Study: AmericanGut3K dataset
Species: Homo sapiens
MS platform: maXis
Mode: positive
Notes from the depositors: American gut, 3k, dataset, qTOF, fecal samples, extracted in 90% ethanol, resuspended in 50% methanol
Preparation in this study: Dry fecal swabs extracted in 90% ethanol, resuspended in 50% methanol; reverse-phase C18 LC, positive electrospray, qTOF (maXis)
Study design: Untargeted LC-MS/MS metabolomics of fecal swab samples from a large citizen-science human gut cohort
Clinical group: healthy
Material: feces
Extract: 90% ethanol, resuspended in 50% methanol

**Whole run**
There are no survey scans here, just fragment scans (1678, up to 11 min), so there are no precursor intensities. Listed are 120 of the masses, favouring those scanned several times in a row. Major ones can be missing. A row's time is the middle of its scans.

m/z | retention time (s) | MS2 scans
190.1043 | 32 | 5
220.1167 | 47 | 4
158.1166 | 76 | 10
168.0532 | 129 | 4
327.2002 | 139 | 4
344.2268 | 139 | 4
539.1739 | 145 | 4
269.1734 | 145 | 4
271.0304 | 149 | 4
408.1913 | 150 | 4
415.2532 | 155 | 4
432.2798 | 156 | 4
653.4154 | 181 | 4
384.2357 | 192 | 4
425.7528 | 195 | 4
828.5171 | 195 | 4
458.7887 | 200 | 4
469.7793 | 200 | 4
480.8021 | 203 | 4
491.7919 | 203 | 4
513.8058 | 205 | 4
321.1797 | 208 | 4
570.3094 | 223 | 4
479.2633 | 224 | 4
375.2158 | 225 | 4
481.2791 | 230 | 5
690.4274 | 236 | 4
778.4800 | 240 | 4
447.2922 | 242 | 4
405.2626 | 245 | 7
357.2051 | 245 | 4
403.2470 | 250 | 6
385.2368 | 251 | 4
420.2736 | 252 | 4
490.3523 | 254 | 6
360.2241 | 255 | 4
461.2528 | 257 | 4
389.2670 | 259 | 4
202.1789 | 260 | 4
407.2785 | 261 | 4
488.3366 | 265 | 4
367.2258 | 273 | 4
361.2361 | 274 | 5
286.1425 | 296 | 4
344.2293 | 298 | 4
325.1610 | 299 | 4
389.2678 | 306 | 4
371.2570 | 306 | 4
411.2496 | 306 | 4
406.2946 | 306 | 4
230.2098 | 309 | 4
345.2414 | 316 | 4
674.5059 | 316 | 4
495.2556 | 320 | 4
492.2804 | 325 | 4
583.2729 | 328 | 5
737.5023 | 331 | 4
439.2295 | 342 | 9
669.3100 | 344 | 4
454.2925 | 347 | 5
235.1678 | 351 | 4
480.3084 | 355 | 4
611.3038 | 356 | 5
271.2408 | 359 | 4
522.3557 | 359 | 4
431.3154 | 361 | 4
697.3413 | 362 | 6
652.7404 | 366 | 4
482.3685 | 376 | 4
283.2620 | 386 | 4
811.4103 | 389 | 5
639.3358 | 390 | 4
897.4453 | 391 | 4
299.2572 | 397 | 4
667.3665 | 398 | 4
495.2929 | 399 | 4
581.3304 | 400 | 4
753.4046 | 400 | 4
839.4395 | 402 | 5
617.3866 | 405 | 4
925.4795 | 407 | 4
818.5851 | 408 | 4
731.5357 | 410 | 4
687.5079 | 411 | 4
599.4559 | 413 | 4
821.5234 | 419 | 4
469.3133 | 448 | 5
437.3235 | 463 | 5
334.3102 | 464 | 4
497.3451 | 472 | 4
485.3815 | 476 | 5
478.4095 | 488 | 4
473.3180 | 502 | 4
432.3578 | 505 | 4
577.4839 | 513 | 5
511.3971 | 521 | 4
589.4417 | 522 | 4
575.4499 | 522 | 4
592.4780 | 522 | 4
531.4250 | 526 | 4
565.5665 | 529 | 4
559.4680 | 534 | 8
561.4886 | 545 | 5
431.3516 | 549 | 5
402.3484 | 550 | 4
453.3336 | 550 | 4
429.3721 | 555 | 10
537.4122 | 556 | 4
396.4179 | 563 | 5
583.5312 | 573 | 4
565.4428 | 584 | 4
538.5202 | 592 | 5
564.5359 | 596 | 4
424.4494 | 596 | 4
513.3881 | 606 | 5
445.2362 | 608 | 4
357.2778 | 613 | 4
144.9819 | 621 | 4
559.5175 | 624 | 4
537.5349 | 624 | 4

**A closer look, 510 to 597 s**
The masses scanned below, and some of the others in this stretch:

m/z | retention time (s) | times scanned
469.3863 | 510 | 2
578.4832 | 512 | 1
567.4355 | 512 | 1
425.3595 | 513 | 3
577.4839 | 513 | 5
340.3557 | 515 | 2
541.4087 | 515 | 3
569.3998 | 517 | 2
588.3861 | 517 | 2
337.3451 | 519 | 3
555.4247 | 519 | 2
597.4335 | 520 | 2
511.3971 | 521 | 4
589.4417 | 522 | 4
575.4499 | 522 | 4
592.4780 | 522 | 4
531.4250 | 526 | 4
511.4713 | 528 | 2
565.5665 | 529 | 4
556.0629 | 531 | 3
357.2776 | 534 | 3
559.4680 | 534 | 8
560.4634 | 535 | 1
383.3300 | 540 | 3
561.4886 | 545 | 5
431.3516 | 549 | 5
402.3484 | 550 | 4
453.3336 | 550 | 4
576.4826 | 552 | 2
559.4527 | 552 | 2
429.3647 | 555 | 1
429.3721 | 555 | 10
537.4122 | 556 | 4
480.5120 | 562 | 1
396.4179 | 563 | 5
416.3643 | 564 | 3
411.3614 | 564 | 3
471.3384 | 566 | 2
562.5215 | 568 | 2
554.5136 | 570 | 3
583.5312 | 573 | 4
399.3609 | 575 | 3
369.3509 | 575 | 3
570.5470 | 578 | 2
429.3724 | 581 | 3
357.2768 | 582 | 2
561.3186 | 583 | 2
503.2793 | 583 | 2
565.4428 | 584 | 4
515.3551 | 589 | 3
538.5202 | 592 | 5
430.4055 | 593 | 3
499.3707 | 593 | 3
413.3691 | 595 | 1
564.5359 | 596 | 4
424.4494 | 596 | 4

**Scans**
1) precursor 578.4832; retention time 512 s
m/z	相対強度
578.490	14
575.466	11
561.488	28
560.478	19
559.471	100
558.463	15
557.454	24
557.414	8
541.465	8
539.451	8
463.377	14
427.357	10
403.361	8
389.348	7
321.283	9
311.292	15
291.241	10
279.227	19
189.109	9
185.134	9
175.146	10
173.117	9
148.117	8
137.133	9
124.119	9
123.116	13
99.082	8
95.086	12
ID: Ion formula probably C36H65O5+. The selected precursor is its M+1 isotope peak.

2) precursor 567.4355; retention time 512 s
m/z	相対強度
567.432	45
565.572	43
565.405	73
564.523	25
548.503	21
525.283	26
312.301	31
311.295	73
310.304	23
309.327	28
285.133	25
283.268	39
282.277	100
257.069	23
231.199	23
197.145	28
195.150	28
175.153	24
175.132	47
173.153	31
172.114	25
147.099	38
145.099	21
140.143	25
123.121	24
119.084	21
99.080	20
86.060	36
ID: By mass alone: 140.143 C9H18N+, 99.080 C6H11O+, 86.060 C4H8NO+. No formula scored well. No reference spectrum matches.

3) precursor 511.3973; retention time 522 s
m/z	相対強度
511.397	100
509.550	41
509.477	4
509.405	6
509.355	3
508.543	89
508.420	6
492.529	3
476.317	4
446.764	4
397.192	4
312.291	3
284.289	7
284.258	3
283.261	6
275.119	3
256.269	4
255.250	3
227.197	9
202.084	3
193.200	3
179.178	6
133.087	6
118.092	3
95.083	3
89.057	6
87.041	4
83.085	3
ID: Ion formula probably C28H56NaO6+. A better scan would help confirm this. Much of the strong signal is not assigned to this ion.

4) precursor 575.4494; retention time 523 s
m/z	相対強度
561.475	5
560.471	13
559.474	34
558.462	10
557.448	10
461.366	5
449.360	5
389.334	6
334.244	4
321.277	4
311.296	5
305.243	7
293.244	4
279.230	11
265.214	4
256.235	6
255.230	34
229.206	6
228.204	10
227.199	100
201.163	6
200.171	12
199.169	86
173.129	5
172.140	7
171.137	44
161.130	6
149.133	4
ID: The ion is C32H63O8+. A better scan would help confirm this.
Candidates for C32H62O8 [M+H]+, with the chance of each: 0.10 CCCCCCCCCCCC(=O)OCCOCCOCCOCCOCCOC(=O)CCCCCCCCC; 0.90 none of these
Annotated peaks: m/z 279.230 C18H31O2+; m/z 265.214 C17H29O2+; m/z 255.230 C16H31O2+; m/z 227.199 C14H27O2+; m/z 201.163 C15H21+; m/z 199.169 C12H23O2+; m/z 171.137 C10H19O2+

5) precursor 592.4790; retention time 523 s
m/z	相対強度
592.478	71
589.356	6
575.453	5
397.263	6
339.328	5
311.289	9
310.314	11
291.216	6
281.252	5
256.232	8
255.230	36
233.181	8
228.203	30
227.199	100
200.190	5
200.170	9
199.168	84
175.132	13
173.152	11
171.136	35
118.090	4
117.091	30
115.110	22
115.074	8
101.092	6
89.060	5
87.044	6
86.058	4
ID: Ion formula probably C32H66NO8+. Another ion of the same compound would help confirm this.
Annotated peaks: m/z 592.478 precursor; m/z 575.453 C32H63O8+ loss of NH3; m/z 291.216 C15H31O5+; m/z 255.230 C16H31O2+; m/z 227.199 C14H27O2+; m/z 199.168 C12H23O2+; m/z 175.132 C9H19O3+; m/z 117.091 C6H13O2+; m/z 87.044 C4H7O2+

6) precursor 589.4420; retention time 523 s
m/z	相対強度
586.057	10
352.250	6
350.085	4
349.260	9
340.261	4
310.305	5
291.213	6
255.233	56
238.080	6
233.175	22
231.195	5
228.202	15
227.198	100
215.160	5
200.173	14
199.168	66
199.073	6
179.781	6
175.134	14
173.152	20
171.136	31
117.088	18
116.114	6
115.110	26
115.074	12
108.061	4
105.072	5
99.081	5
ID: Ion formula probably C36H61O6+. A better scan would help confirm this. Much of the strong signal is not assigned to this ion.

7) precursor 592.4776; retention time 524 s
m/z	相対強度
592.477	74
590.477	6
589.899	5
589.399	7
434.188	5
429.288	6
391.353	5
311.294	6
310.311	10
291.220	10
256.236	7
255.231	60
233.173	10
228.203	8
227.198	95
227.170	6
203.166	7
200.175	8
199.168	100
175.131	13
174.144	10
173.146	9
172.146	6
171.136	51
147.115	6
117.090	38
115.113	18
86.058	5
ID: Ion formula probably C32H66NO8+. Another ion of the same compound would help confirm this.

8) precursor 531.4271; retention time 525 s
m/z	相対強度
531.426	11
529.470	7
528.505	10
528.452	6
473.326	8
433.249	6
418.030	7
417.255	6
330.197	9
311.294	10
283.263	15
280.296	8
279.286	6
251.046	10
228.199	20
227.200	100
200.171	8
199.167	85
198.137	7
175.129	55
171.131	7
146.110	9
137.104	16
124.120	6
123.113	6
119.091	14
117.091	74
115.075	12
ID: Ion formula probably C30H59O7+.
Candidates for C30H58O7 [M+H]+, with the chance of each: 0.14 CCCCCCCCC(=O)OCC(C)OCC(C)OCC(C)OCC(C)OC(=O)CCCCCCCC; 0.06 CC(C)CCCCCC(=O)OCC(C)OCC(C)OCC(C)OCC(C)OC(=O)CCCCCC(C)C; 0.80 none of these
Annotated peaks: m/z 531.426 precursor; m/z 311.294 C20H39O2+; m/z 283.263 C18H35O2+; m/z 227.200 C14H27O2+; m/z 117.091 C6H13O2+; m/z 115.075 C6H11O2+

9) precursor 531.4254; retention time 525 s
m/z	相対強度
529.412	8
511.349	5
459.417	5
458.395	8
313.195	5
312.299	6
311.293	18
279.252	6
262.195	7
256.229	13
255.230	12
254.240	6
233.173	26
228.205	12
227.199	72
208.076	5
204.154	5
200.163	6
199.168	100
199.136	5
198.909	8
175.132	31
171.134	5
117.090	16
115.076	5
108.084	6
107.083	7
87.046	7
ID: Ion formula probably C30H59O7+.
Annotated peaks: m/z 311.293 C20H39O2+; m/z 227.199 C14H27O2+; m/z 199.168 C12H23O2+; m/z 175.132 C9H19O3+; m/z 115.076 C6H11O2+

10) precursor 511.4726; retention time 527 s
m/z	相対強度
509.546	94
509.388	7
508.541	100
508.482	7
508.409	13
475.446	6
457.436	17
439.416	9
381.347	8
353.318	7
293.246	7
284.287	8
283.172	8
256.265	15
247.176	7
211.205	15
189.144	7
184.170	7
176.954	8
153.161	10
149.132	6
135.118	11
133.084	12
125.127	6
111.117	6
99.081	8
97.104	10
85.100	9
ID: Ion formula probably C32H63O4+. Much of the strong signal is not assigned to this ion.

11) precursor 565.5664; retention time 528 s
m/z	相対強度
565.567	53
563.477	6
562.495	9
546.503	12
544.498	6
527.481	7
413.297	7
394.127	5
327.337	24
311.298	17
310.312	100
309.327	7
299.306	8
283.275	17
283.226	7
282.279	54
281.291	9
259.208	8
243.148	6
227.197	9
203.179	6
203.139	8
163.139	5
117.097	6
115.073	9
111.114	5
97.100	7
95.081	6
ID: Likely formula C36H72N2O2 ([M+H]+, ion C36H73N2O2+).

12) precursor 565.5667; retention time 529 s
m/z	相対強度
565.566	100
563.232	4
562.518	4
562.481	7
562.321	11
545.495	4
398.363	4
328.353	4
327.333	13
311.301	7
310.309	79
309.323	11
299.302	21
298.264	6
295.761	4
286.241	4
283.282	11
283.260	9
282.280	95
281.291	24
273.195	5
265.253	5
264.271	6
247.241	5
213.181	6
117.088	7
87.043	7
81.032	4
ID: Ion formula probably C36H73N2O2+. A better scan would help confirm this.
Candidates for C36H72N2O2 [M+H]+, with the chance of each: 0.21 N-[2-(hexadecanoylamino)ethyl]octadecanamide, CCCCCCCCCCCCCCCCCC(=O)NCCNC(=O)CCCCCCCCCCCCCCC; 0.08 N-[4-(hexadecanoylamino)butyl]hexadecanamide, CCCCCCCCCCCCCCCC(=O)NCCCCNC(=O)CCCCCCCCCCCCCCC; 0.71 none of these
Annotated peaks: m/z 565.566 precursor; m/z 310.309 C20H40NO+; m/z 282.280 C18H36NO+; m/z 265.253 C18H33O+; m/z 247.241 C18H31+; m/z 87.043 C4H7O2+; m/z 81.032 C5H5O+

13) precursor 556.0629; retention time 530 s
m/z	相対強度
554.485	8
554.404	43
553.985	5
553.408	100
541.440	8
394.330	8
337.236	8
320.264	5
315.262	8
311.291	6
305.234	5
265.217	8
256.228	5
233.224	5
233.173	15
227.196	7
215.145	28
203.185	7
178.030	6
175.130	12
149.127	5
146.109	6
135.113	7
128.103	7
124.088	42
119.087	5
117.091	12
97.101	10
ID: By mass alone: 149.127 C6H17N2O2+, 117.091 C6H13O2+, 97.101 C7H13+. No formula scored well. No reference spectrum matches.

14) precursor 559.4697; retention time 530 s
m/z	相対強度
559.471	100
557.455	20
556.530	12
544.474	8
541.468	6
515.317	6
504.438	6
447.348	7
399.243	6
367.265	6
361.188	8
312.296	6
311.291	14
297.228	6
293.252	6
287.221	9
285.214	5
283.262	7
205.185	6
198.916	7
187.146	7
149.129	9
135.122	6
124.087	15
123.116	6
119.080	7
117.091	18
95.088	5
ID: Ion formula probably C36H63O4+. A better scan would help confirm this.

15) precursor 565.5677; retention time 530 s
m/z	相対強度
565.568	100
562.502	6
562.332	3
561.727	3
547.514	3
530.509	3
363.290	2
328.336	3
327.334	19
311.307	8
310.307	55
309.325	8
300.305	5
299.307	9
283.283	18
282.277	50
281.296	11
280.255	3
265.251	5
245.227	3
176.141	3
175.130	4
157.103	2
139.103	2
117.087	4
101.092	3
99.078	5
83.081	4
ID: Ion formula probably C36H73N2O2+. A better scan would help confirm this.

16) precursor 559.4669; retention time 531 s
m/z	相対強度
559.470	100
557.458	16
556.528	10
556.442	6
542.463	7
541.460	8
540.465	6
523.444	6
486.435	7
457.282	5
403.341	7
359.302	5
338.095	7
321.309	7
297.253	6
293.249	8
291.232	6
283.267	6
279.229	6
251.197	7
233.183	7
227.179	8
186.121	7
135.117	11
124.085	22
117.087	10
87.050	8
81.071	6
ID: Precursor loses 2 H2O to 523.444. By mass alone: 135.117 C10H15+, 81.071 C6H9+. No formula scored well. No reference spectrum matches.

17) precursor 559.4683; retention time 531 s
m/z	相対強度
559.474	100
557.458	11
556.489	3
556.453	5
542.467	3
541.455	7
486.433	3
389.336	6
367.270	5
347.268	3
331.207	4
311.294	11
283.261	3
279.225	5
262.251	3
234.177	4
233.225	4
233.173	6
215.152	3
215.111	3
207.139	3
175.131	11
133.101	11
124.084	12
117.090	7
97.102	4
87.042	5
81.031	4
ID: Ion formula probably C36H63O4+. A better scan would help confirm this.

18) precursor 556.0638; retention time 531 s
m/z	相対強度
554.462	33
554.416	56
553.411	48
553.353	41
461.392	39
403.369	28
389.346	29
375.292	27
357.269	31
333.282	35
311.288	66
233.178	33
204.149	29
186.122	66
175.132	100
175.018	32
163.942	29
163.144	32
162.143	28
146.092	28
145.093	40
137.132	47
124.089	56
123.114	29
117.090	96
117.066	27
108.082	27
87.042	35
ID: By mass alone: 146.092 C5H12N3O2+, 137.132 C10H17+. No formula scored well. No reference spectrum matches.

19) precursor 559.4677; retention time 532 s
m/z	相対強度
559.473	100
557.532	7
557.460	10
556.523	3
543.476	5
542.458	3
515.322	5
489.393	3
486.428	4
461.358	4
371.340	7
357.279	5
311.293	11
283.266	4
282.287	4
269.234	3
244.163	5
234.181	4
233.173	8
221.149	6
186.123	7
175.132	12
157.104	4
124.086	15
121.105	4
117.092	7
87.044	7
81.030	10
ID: Ion formula probably C36H63O4+. A better scan would help confirm this.

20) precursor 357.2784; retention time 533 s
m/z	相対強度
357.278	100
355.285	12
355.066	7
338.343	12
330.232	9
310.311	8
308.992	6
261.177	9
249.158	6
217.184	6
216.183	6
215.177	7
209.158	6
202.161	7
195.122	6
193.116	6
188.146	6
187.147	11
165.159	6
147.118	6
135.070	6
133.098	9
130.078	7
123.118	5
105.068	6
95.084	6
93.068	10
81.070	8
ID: Ion formula probably C24H37O2+.

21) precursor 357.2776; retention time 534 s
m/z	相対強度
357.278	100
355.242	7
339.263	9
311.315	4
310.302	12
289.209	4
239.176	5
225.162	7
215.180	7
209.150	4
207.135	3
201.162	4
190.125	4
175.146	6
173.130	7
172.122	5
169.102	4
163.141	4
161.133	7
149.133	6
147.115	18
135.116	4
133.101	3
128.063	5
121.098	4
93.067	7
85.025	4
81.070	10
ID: Ion formula probably C24H37O2+.

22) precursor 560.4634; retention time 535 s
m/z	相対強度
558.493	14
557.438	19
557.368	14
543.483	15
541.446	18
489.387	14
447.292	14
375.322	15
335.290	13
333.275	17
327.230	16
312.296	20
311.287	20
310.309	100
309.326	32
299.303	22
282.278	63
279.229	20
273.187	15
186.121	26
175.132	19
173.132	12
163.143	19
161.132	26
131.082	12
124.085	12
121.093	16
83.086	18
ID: Ion formula probably C33H63NNaO4+. Another ion of the same compound would help confirm this.
Annotated peaks: m/z 375.322 C23H44NaO2+; m/z 335.290 C20H40NaO2+; m/z 333.275 C20H38NaO2+; m/z 310.309 C20H40NO+; m/z 282.278 C18H36NO+; m/z 279.229 C16H32NaO2+; m/z 175.132 C9H19O3+; m/z 173.132 C13H17+; m/z 161.132 C12H17+; m/z 83.086 C6H11+

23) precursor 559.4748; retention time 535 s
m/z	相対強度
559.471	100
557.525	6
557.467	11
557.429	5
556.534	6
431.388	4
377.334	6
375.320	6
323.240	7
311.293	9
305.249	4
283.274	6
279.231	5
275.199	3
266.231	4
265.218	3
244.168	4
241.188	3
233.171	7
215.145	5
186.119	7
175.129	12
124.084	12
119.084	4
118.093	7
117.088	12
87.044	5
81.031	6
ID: Ion formula probably C36H63O4+. A better scan would help confirm this.

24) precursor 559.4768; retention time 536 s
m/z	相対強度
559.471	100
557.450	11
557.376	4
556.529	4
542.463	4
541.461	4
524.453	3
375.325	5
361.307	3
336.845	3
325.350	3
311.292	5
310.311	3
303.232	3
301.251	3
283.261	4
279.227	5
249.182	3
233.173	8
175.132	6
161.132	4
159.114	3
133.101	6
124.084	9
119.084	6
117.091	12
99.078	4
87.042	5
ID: By mass alone: 161.132 C12H17+, 133.101 C10H13+. No formula scored well. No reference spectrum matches.

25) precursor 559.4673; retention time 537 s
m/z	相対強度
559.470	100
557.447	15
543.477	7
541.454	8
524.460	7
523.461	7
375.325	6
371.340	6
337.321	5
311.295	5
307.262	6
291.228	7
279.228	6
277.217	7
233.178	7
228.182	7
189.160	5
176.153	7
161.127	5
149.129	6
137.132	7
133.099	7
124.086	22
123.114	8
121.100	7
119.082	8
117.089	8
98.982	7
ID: Precursor loses H2O to 541.454. By mass alone: 137.132 C10H17+, 121.100 C9H13+. No formula scored well. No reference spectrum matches.

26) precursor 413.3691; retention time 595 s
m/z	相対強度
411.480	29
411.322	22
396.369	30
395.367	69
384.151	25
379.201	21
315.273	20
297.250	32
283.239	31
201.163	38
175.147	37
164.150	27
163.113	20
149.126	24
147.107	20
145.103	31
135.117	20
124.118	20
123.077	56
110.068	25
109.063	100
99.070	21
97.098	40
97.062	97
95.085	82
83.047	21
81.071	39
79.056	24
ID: By mass alone: 135.117 C10H15+, 95.085 C7H11+. No formula scored well. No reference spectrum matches.

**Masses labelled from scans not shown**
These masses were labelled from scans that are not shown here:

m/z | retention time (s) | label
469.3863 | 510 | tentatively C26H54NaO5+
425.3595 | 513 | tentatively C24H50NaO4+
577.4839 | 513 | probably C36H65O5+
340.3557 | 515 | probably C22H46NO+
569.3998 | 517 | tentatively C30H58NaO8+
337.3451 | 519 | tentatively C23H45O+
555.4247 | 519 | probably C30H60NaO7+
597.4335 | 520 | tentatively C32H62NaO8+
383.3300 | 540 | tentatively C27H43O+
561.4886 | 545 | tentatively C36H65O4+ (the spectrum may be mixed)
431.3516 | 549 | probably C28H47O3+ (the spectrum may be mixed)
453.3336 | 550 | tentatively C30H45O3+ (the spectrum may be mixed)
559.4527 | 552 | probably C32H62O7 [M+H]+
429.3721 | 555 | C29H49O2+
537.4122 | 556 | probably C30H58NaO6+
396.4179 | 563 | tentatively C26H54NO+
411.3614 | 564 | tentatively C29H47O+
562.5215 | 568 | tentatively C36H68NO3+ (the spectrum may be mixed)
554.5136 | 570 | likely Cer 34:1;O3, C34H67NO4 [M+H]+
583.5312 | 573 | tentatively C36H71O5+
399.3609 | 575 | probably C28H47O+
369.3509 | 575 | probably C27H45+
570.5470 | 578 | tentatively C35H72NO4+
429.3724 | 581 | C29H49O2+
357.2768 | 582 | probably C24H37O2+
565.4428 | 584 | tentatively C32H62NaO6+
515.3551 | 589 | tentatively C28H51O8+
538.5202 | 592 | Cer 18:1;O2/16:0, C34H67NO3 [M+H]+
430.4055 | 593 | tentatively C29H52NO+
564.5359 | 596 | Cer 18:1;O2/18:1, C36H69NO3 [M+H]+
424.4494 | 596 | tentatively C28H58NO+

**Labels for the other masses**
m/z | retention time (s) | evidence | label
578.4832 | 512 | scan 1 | perhaps an isotope peak of C36H65O5+
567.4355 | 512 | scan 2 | unknown
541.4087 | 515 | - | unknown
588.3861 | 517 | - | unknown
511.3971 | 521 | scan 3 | tentatively C28H56NaO6+ (the spectrum may be mixed)
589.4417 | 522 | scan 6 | tentatively C36H61O6+ (the spectrum may be mixed)
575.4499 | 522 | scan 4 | probably C32H63O8+
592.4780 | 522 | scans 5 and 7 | tentatively C32H66NO8+
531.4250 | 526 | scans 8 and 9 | tentatively C30H59O7+
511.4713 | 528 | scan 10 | tentatively C32H63O4+ (the spectrum may be mixed)
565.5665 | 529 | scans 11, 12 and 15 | probably C36H72N2O2 [M+H]+
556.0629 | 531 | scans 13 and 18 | unknown
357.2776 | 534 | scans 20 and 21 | tentatively C24H37O2+
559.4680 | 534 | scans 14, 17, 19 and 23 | tentatively C36H63O4+
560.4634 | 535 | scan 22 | tentatively C33H63NNaO4+
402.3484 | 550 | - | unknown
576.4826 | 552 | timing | probably [M+NH4]+ of the molecule that gives 559.4527 (C32H62O7)
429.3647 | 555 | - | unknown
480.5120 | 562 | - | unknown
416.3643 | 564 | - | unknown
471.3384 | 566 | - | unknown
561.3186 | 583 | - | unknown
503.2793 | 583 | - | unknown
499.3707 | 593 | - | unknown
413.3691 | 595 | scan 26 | unknown

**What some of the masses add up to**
- At 552 s, 2 masses probably come from one molecule, C32H62O7: 559.4527 [M+H]+ and 576.4826 [M+NH4]+.